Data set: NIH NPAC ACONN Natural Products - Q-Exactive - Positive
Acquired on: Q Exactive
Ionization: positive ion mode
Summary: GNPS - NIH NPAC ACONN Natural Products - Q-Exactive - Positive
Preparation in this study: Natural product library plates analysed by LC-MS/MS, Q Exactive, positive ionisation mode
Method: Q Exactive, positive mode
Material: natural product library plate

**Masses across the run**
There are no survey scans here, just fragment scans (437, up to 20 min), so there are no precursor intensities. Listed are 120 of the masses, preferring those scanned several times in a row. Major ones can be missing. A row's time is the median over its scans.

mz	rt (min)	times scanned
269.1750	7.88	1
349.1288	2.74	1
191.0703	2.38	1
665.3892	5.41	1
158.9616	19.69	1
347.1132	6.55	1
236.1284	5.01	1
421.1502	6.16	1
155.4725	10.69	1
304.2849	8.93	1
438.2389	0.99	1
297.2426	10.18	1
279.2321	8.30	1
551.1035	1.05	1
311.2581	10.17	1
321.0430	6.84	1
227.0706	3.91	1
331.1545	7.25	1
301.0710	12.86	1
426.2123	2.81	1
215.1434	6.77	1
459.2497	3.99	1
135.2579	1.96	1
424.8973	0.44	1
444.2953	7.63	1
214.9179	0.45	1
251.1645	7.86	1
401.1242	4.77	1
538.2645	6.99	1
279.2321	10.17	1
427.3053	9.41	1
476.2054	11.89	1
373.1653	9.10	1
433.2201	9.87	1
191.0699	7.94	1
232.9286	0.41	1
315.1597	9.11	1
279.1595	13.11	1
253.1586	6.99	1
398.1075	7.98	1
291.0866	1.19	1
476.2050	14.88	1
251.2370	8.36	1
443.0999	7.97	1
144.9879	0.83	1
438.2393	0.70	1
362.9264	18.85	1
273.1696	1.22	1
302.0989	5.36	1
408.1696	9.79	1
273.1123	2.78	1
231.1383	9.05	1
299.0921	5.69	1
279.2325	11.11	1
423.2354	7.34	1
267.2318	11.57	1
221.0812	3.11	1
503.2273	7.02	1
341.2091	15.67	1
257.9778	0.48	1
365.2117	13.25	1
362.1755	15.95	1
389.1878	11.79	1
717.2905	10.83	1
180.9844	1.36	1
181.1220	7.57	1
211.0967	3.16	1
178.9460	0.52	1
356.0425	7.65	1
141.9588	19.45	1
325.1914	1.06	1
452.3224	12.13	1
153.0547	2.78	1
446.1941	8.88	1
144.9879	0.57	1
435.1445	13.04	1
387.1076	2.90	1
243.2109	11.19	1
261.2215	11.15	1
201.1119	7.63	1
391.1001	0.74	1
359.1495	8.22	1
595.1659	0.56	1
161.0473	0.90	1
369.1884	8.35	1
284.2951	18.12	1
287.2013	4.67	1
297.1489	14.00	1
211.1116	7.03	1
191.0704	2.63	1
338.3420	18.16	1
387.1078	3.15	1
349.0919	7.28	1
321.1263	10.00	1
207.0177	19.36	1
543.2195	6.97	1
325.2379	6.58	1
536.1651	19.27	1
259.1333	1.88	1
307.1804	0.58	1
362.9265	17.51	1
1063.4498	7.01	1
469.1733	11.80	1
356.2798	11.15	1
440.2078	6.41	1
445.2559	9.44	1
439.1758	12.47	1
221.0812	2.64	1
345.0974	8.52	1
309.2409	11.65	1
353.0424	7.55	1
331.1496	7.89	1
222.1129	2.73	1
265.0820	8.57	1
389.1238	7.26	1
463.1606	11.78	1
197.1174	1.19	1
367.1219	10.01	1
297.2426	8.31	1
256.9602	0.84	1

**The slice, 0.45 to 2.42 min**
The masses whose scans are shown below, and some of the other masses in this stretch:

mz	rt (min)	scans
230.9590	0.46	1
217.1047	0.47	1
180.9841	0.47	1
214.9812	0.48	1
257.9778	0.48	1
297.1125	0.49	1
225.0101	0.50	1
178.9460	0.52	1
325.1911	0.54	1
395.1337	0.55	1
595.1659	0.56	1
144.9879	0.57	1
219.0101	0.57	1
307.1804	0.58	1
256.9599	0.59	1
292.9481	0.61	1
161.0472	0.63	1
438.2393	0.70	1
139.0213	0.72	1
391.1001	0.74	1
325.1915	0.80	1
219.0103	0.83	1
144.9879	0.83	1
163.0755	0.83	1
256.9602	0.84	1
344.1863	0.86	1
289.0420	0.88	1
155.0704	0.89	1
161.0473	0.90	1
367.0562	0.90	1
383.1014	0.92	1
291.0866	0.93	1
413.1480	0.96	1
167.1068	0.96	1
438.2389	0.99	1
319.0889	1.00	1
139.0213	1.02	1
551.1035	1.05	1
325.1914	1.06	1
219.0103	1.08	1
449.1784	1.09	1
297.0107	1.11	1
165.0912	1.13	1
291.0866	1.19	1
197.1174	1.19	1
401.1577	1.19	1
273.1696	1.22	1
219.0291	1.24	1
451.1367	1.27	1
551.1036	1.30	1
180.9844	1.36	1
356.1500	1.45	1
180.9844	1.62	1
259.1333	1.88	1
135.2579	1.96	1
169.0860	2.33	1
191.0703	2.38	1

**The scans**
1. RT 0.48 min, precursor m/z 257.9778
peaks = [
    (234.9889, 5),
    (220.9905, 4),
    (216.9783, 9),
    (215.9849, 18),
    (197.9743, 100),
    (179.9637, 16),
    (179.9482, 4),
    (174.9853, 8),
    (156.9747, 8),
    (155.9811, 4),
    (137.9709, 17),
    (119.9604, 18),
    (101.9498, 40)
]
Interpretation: Reads as inorganic or metal-containing ion. Confidence 0.80.

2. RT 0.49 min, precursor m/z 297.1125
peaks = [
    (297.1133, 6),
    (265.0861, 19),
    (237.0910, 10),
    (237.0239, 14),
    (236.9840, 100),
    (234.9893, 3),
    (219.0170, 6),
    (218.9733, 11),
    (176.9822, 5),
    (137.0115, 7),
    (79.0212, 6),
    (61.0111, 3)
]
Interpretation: Ion formula C18H17O4+; adduct and structure open. This scan alone may not settle the call. Much of the strong signal is not assigned to this ion.

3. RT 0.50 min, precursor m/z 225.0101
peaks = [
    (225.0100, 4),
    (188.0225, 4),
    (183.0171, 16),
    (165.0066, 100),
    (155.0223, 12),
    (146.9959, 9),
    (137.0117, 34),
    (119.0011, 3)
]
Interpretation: Tentative composition C7H10KN2O2S+. Confidence 0.85.
Peak formulas, by exact mass:
137.0117: C4H6KN2O+ (C3H4OS lost)
146.9959: C5H4KN2O+ (C2H6OS lost)
155.0223: C4H8KN2O2+ (C3H2S lost)
165.0066: C5H6KN2O2+ (C2H4S lost)
225.0100: C7H10KN2O2S+ precursor

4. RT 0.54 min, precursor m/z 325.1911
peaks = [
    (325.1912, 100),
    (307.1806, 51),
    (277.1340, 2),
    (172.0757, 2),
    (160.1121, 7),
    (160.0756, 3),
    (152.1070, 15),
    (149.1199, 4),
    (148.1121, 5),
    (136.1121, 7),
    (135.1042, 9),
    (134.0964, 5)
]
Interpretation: Ion formula C20H25N2O2+; adduct and structure open. Confidence 1.00.
Peak formulas, by exact mass:
134.0964: C9H12N+
135.1042: C9H13N+•
136.1121: C9H14N+
148.1121: C10H14N+
152.1070: C9H14NO+
160.0756: C10H10NO+
160.1121: C11H14N+
307.1806: C20H23N2O+ (H2O lost)
325.1912: C20H25N2O2+ precursor

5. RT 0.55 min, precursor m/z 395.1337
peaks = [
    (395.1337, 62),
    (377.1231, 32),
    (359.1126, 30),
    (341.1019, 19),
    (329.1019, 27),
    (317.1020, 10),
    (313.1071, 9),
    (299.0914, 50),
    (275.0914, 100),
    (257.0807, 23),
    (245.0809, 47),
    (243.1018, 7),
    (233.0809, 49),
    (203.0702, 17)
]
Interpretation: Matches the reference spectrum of aloesin. Formula C19H22O9, ion [M+H]+, structure CC(=O)Cc1cc(=O)c2c(C)cc(O)c(C3OC(CO)C(O)C(O)C3O)c2o1. Compound class: Organic oxygen compounds > Organooxygen compounds.
Peak formulas, by exact mass:
203.0702: C12H11O3+
233.0809: C13H13O4+
243.1018: C15H15O3+
245.0809: C14H13O4+
257.0807: C15H13O4+
275.0914: C15H15O5+
299.0914: C17H15O5+
313.1071: C18H17O5+
317.1020: C17H17O6+ (C2H6O3 lost)
329.1019: C18H17O6+
341.1019: C19H17O6+ (3 H2O lost)
359.1126: C19H19O7+ (2 H2O lost)
377.1231: C19H21O8+ (H2O lost)
395.1337: C19H23O9+ precursor

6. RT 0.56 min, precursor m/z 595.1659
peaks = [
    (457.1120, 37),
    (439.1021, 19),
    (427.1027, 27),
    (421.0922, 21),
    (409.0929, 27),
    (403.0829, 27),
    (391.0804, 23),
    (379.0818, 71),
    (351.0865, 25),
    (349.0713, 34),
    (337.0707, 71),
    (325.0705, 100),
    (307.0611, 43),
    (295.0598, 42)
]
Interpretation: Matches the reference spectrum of Vicenin 2. Formula C27H30O15, ion [M+H]+, structure O=c1cc(-c2ccc(O)cc2)oc2c(C3OC(CO)C(O)C(O)C3O)c(O)c(C3OC(CO)C(O)C(O)C3O)c(O)c12. (Phenylpropanoids and polyketides > Flavonoids).
Peak formulas, by exact mass:
295.0598: C17H11O5+
307.0611: C18H11O5+
325.0705: C18H13O6+
337.0707: C19H13O6+
427.1027: C22H19O9+
457.1120: C23H21O10+

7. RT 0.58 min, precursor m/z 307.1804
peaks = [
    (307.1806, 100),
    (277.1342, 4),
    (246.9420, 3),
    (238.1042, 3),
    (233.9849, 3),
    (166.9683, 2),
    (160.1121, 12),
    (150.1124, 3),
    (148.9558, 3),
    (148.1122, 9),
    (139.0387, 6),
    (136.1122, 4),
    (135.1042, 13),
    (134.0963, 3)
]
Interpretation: Ion formula C20H23N2O+; adduct and structure open. Confidence 0.94.
Peak formulas, by exact mass:
134.0963: C9H12N+
135.1042: C9H13N+•
136.1122: C9H14N+
148.1122: C10H14N+
160.1121: C11H14N+
277.1342: C18H17N2O+ (C2H6 lost)
307.1806: C20H23N2O+ precursor

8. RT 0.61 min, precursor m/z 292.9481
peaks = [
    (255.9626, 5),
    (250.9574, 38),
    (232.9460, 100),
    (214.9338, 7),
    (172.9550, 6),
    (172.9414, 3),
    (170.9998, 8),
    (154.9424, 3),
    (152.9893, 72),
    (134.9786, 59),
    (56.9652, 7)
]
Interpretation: Reads as inorganic or metal-containing ion. Confidence 0.80.

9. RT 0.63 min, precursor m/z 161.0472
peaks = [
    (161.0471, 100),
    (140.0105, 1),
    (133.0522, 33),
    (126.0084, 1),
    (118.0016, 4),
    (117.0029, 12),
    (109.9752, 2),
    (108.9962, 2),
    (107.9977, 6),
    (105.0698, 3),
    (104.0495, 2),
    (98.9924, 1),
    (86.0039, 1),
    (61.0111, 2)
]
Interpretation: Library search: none. Formula: undetermined. Neutral losses: CO to 133.0522. By mass alone: 104.0495 C7H6N+.

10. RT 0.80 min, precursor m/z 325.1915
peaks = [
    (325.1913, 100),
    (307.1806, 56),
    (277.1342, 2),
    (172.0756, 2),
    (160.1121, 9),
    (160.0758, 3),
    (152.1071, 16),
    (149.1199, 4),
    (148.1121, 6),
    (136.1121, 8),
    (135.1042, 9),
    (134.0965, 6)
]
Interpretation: Ion formula C20H25N2O2+; adduct and structure open. Confidence 1.00. Class: Macroline alkaloids.
Peak formulas, by exact mass:
134.0965: C9H12N+
135.1042: C9H13N+•
136.1121: C9H14N+
148.1121: C10H14N+
152.1071: C9H14NO+
160.0758: C10H10NO+
160.1121: C11H14N+
307.1806: C20H23N2O+ (H2O lost)
325.1913: C20H25N2O2+ precursor

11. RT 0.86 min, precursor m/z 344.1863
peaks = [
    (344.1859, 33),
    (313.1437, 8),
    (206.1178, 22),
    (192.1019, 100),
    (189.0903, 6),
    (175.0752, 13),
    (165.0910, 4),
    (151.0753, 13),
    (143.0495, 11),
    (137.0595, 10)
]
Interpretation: Ion formula C20H26NO4+; adduct and structure open. Confidence 1.00. Class: Isoquinolines and derivatives.
Peak formulas, by exact mass:
137.0595: C8H9O2+
143.0495: C10H7O+
151.0753: C9H11O2+
165.0910: C10H13O2+
175.0752: C11H11O2+
189.0903: C12H13O2+
192.1019: C11H14NO2+
206.1178: C12H16NO2+
313.1437: C19H21O4+ (CH5N lost)
344.1859: C20H26NO4+ precursor

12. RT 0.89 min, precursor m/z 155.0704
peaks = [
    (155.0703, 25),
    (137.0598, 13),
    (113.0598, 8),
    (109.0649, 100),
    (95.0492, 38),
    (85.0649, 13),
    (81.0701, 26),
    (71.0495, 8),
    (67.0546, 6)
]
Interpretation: Likely formula C8H10O3 ([M+H]+, ion C8H11O3+). Confidence 0.72.
Peak formulas, by exact mass:
67.0546: C5H7+ (C3H4O3 lost)
71.0495: C4H7O+ (C4H4O2 lost)
81.0701: C6H9+ (C2H2O3 lost)
85.0649: C5H9O+ (C3H2O2 lost)
95.0492: C6H7O+ (C2H4O2 lost)
109.0649: C7H9O+ (CH2O2 lost)
113.0598: C6H9O2+ (C2H2O lost)
137.0598: C8H9O2+ (H2O lost)
155.0703: C8H11O3+ precursor

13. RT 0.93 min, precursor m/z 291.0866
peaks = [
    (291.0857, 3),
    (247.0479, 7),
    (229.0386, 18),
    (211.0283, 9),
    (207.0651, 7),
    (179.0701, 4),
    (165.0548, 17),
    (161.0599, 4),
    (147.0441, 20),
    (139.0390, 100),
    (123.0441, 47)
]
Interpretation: C15H14O6, seen as [M+H]+. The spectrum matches epicatechin, Oc1cc(O)c2c(c1)OC(c1ccc(O)c(O)c1)C(O)C2 (MSI level 2). The isomer 3`,4,4`,5,7-Pentahydroxyflavan (Oc1cc(O)c2c(c1)OC(c1ccc(O)c(O)c1)CC2O) fits about as well.
Peak formulas, by exact mass:
123.0441: C7H7O2+
139.0390: C7H7O3+
147.0441: C9H7O2+
161.0599: C10H9O2+
165.0548: C9H9O3+
179.0701: C10H11O3+
207.0651: C11H11O4+ (C4H4O2 lost)
291.0857: C15H15O6+ precursor

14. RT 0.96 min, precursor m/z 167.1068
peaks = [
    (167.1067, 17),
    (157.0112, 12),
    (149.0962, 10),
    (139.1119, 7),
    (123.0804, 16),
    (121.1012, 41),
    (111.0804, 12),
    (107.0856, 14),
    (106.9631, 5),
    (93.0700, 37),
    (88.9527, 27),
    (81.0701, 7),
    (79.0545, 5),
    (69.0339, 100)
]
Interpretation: Ion formula C10H15O2+; adduct and structure open. Confidence 1.00.
Peak formulas, by exact mass:
69.0339: C4H5O+ (C6H10O lost)
79.0545: C6H7+ (C4H8O2 lost)
81.0701: C6H9+ (C4H6O2 lost)
93.0700: C7H9+ (C3H6O2 lost)
107.0856: C8H11+ (C2H4O2 lost)
111.0804: C7H11O+ (C3H4O lost)
121.1012: C9H13+ (CH2O2 lost)
123.0804: C8H11O+ (C2H4O lost)
139.1119: C9H15O+ (CO lost)
149.0962: C10H13O+ (H2O lost)
167.1067: C10H15O2+ precursor

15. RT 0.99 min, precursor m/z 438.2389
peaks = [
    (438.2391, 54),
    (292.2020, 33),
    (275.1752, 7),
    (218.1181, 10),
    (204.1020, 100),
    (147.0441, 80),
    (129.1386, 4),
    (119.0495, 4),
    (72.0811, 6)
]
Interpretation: Level 3: C25H31N3O4 | [M+H]+ | Dicoumaroyl Spermidine or isomer | O=C(C=Cc1ccc(O)cc1)NCCCCNCCCNC(=O)C=Cc1ccc(O)cc1.
Peak formulas, by exact mass:
72.0811: C4H10N+
119.0495: C8H7O+
129.1386: C7H17N2+
147.0441: C9H7O2+
204.1020: C12H14NO2+
275.1752: C16H23N2O2+
292.2020: C16H26N3O2+
438.2391: C25H32N3O4+ precursor

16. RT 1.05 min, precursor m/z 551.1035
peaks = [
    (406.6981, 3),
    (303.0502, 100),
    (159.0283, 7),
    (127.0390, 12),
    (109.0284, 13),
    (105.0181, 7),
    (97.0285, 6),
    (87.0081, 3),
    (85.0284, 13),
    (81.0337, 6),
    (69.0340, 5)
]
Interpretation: Putatively Quercetin 3-O-malonylglucoside (C24H22O15, [M+H]+): O=C(O)CC(=O)OCC1OC(Oc2c(-c3ccc(O)c(O)c3)oc3cc(O)cc(O)c3c2=O)C(O)C(O)C1O Regioisomers cannot be ruled out by MS2. (Phenylpropanoids and polyketides / Flavonoids).
Peak formulas, by exact mass:
69.0340: C4H5O+
81.0337: C5H5O+
85.0284: C4H5O2+
87.0081: C3H3O3+
97.0285: C5H5O2+
105.0181: C3H5O4+
109.0284: C6H5O2+
127.0390: C6H7O3+
159.0283: C6H7O5+
303.0502: C15H11O7+

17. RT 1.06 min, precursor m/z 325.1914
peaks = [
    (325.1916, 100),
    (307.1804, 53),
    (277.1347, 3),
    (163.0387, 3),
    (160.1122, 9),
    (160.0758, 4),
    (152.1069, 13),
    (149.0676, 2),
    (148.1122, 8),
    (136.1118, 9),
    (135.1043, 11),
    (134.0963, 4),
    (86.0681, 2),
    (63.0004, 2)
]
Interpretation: Ion formula C20H25N2O2+; adduct and structure open. Confidence 1.00. Class: Macroline alkaloids.
Peak formulas, by exact mass:
134.0963: C9H12N+
135.1043: C9H13N+•
136.1118: C9H14N+
148.1122: C10H14N+
152.1069: C9H14NO+
160.0758: C10H10NO+
160.1122: C11H14N+
307.1804: C20H23N2O+ (H2O lost)
325.1916: C20H25N2O2+ precursor

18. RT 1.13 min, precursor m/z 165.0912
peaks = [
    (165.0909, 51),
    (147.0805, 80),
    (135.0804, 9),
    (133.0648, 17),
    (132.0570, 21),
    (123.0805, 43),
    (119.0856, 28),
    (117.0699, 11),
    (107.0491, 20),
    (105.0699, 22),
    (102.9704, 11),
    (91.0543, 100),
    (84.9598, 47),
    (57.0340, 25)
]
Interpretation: Likely formula C10H12O2 ([M+H]+, ion C10H13O2+). Confidence 0.94.
Peak formulas, by exact mass:
57.0340: C3H5O+
91.0543: C7H7+ (C3H6O2 lost)
105.0699: C8H9+ (C2H4O2 lost)
107.0491: C7H7O+ (C3H6O lost)
117.0699: C9H9+ (CH4O2 lost)
119.0856: C9H11+ (CH2O2 lost)
123.0805: C8H11O+ (C2H2O lost)
132.0570: C9H8O+•
133.0648: C9H9O+ (CH4O lost)
135.0804: C9H11O+ (CH2O lost)
147.0805: C10H11O+ (H2O lost)
165.0909: C10H13O2+ precursor
Ranked candidates for C10H12O2 [M+H]+:
1-(2-methoxy-6-methylphenyl)ethanone, COc1cccc(C)c1C(C)=O (14%)
1-(2-methoxy-3-methylphenyl)ethanone, COc1c(C)cccc1C(C)=O (8%)
1-(2-methoxy-4-methylphenyl)ethanone, COc1cc(C)ccc1C(C)=O (3%)
other (75%)

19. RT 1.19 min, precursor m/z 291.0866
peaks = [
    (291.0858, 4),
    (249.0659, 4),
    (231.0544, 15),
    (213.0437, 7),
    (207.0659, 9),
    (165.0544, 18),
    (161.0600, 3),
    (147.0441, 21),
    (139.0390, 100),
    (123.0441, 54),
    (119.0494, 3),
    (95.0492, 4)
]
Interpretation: Level 2: epicatechin | C15H14O6 | [M+H]+ | Oc1cc(O)c2c(c1)OC(c1ccc(O)c(O)c1)C(O)C2 The spectrum does not separate it from 3`,4,4`,5,7-Pentahydroxyflavan (Oc1cc(O)c2c(c1)OC(c1ccc(O)c(O)c1)CC2O).
Peak formulas, by exact mass:
95.0492: C6H7O+
119.0494: C8H7O+
123.0441: C7H7O2+
139.0390: C7H7O3+
147.0441: C9H7O2+
161.0600: C10H9O2+
165.0544: C9H9O3+
207.0659: C11H11O4+ (C4H4O2 lost)
291.0858: C15H15O6+ precursor

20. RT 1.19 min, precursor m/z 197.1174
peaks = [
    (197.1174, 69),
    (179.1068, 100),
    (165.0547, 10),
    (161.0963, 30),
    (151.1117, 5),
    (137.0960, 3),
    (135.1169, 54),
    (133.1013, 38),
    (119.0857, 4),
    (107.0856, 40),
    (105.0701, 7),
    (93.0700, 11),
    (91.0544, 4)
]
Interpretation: Level 2: Loliolide | C11H16O3 | [M+H]+ | CC1(C)CC(O)CC2(C)OC(=O)C=C12. Compound class: Organoheterocyclic compounds > Benzofurans.
Peak formulas, by exact mass:
91.0544: C7H7+
93.0700: C7H9+
105.0701: C8H9+ (C3H8O3 lost)
107.0856: C8H11+ (C3H6O3 lost)
119.0857: C9H11+ (C2H6O3 lost)
133.1013: C10H13+ (CH2O2 + H2O lost)
135.1169: C10H15+ (CH2O3 lost)
137.0960: C9H13O+ (C2H4O2 lost)
151.1117: C10H15O+ (CH2O2 lost)
161.0963: C11H13O+ (2 H2O lost)
179.1068: C11H15O2+ (H2O lost)
197.1174: C11H17O3+ precursor

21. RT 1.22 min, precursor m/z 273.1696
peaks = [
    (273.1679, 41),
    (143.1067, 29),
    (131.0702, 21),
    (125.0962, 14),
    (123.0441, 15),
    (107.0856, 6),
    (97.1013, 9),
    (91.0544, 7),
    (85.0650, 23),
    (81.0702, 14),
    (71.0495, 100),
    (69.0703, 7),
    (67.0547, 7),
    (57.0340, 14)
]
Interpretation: Likely formula C14H24O5 ([M+H]+, ion C14H25O5+). Confidence 0.81.
Peak formulas, by exact mass:
57.0340: C3H5O+
67.0547: C5H7+
69.0703: C5H9+
71.0495: C4H7O+
81.0702: C6H9+
85.0650: C5H9O+
91.0544: C7H7+
97.1013: C7H13+
107.0856: C8H11+
123.0441: C7H7O2+
125.0962: C8H13O+
131.0702: C6H11O3+
143.1067: C8H15O2+
273.1679: C14H25O5+ precursor
Ranked candidates for C14H24O5 [M+H]+:
CC(=O)C=CCCC(C)OC1OC(C)C(O)CC1O (50%)
CC12CC(O)C(C3OCCCC3O)OC1CCCO2 (4%)
other (46%)

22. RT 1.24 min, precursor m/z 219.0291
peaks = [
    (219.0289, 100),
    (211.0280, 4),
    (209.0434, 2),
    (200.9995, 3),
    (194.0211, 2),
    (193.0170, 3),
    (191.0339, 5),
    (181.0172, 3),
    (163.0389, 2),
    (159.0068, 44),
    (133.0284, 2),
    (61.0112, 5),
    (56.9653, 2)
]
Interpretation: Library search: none. Formula: undetermined. Neutral losses: CO to 191.0339, C2H4O2 to 159.0068.

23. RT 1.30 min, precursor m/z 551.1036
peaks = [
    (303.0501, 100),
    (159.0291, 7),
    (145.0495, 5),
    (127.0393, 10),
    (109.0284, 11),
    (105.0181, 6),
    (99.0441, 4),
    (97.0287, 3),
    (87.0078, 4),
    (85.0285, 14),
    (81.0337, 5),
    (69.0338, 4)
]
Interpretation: [M+H]+, C24H22O15, O=C(O)CC(=O)OCC1OC(Oc2c(-c3ccc(O)c(O)c3)oc3cc(O)cc(O)c3c2=O)C(O)C(O)C1O, Quercetin 3-O-malonylglucoside [level 2] Regioisomers cannot be ruled out by MS2.
Peak formulas, by exact mass:
69.0338: C4H5O+
81.0337: C5H5O+
85.0285: C4H5O2+
87.0078: C3H3O3+
97.0287: C5H5O2+
99.0441: C5H7O2+
105.0181: C3H5O4+
109.0284: C6H5O2+
127.0393: C6H7O3+
145.0495: C6H9O4+
159.0291: C6H7O5+
303.0501: C15H11O7+

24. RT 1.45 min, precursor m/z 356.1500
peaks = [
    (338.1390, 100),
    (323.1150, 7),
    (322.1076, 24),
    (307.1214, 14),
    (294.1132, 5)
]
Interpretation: Tentatively COc1ccc(C(O)c2nccc3cc(OC)c(OC)cc23)cc1OC (C20H21NO5, [M+H]+). Confidence 0.56. Class: Isoquinolines and derivatives.
Peak formulas, by exact mass:
294.1132: C18H16NO3+ (C2H6O2 lost)
322.1076: C19H16NO4+
338.1390: C20H20NO4+ (H2O lost)
Ranked candidates for C20H21NO5 [M+H]+:
COc1ccc(C(O)c2nccc3cc(OC)c(OC)cc23)cc1OC (56%)
other (44%)

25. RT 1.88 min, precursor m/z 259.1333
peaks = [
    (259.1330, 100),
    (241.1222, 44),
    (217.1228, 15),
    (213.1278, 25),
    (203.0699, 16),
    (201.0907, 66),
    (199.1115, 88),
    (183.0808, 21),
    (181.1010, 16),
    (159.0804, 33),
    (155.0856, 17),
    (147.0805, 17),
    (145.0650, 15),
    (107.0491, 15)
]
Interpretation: Ion formula C16H19O3+; adduct and structure open. Confidence 0.99.
Peak formulas, by exact mass:
107.0491: C7H7O+
145.0650: C10H9O+
147.0805: C10H11O+
155.0856: C12H11+
159.0804: C11H11O+
181.1010: C14H13+ (C2H6O3 lost)
183.0808: C13H11O+ (C3H8O2 lost)
199.1115: C14H15O+ (C2H4O2 lost)
201.0907: C13H13O2+ (C3H6O lost)
203.0699: C12H11O3+ (C4H8 lost)
213.1278: C15H17O+ (CH2O2 lost)
217.1228: C14H17O2+ (C2H2O lost)
241.1222: C16H17O2+ (H2O lost)
259.1330: C16H19O3+ precursor

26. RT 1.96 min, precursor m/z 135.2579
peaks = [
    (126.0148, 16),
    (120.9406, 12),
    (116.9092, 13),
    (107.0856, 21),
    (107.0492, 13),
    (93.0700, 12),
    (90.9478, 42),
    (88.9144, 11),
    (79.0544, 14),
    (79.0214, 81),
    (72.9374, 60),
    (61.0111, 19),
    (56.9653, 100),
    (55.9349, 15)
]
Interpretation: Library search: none. Formula: undetermined.

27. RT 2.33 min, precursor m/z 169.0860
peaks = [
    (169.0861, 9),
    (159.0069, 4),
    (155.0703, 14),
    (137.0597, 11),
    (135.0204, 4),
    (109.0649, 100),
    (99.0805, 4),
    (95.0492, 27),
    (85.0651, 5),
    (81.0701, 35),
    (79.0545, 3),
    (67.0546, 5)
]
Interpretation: Ion formula C9H13O3+; adduct and structure open. Confidence 1.00.
Peak formulas, by exact mass:
67.0546: C5H7+
81.0701: C6H9+ (C3H4O3 lost)
85.0651: C5H9O+ (C4H4O2 lost)
95.0492: C6H7O+ (C3H6O2 lost)
99.0805: C6H11O+ (C3H2O2 lost)
109.0649: C7H9O+ (C2H4O2 lost)
137.0597: C8H9O2+ (CH4O lost)
155.0703: C8H11O3+ (CH2 lost)
169.0861: C9H13O3+ precursor

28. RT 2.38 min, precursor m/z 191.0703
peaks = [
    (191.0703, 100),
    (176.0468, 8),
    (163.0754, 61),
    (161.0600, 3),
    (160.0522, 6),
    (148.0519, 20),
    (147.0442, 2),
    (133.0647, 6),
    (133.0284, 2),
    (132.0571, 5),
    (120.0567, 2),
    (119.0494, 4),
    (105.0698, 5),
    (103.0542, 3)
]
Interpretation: Neutral formula C11H12O4 ([M+H-H2O]+); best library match 3,4-Dimethoxycinnamic acid, SMILES COc1ccc(C=CC(=O)O)cc1OC.
Peak formulas, by exact mass:
103.0542: C8H7+ (C3H4O3 lost)
105.0698: C8H9+ (C3H2O3 lost)
119.0494: C8H7O+ (C3H4O2 lost)
133.0284: C8H5O2+ (C3H6O lost)
133.0647: C9H9O+ (C2H2O2 lost)
147.0442: C9H7O2+ coumaroyl acylium
148.0519: C9H8O2+•
160.0522: C10H8O2+•
161.0600: C10H9O2+ (CH2O lost)
163.0754: C10H11O2+ (CO lost)
176.0468: C10H8O3+•
191.0703: C11H11O3+ precursor

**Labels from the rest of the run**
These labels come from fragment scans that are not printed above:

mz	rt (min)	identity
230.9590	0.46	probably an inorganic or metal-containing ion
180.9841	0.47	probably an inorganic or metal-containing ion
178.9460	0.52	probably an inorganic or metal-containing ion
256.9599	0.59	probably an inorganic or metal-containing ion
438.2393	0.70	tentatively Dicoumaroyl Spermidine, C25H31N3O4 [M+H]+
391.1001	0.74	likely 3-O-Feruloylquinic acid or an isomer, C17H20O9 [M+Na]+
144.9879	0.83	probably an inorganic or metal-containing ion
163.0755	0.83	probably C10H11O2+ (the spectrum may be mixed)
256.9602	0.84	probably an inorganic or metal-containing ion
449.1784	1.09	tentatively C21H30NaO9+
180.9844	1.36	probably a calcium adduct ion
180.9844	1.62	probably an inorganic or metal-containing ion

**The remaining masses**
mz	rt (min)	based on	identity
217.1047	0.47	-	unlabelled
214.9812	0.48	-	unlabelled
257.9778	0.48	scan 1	probably an inorganic or metal-containing ion
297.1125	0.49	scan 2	probably C18H17O4+ (the spectrum may be mixed)
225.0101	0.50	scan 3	tentatively C7H10KN2O2S+
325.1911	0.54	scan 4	C20H25N2O2+
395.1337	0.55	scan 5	putatively aloesin, C19H22O9 [M+H]+
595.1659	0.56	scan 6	putatively Vicenin 2, C27H30O15 [M+H]+
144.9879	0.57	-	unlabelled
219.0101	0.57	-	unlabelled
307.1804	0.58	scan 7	C20H23N2O+
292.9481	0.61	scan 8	probably an inorganic or metal-containing ion
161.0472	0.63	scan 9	unlabelled
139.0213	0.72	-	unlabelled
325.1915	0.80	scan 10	C20H25N2O2+
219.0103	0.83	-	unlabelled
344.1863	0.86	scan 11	C20H26NO4+
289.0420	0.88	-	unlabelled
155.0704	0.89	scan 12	probably C8H10O3 [M+H]+
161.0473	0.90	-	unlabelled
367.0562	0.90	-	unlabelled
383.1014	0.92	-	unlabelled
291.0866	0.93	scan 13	putatively epicatechin or an isomer, C15H14O6 [M+H]+
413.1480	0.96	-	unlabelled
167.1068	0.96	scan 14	C10H15O2+
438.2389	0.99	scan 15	tentatively Dicoumaroyl Spermidine or an isomer, C25H31N3O4 [M+H]+
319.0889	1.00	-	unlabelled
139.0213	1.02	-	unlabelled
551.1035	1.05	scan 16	putatively Quercetin 3-O-malonylglucoside or an isomer, C24H22O15 [M+H]+
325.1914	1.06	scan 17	C20H25N2O2+
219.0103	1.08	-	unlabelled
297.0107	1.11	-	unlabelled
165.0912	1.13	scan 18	probably C10H12O2 [M+H]+
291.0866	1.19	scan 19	putatively epicatechin or an isomer, C15H14O6 [M+H]+
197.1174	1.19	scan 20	putatively Loliolide, C11H16O3 [M+H]+
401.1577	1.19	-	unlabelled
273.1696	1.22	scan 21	probably C14H24O5 [M+H]+
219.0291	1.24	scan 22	unlabelled
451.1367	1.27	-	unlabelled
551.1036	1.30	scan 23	putatively Quercetin 3-O-malonylglucoside or an isomer, C24H22O15 [M+H]+
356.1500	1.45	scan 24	tentatively COc1ccc(C(O)c2nccc3cc(OC)c(OC)cc23)cc1OC, C20H21NO5 [M+H]+
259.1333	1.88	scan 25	C16H19O3+
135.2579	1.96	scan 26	unlabelled
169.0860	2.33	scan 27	C9H13O3+
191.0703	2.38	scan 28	putatively 3,4-Dimethoxycinnamic acid, C11H12O4 [M+H-H2O]+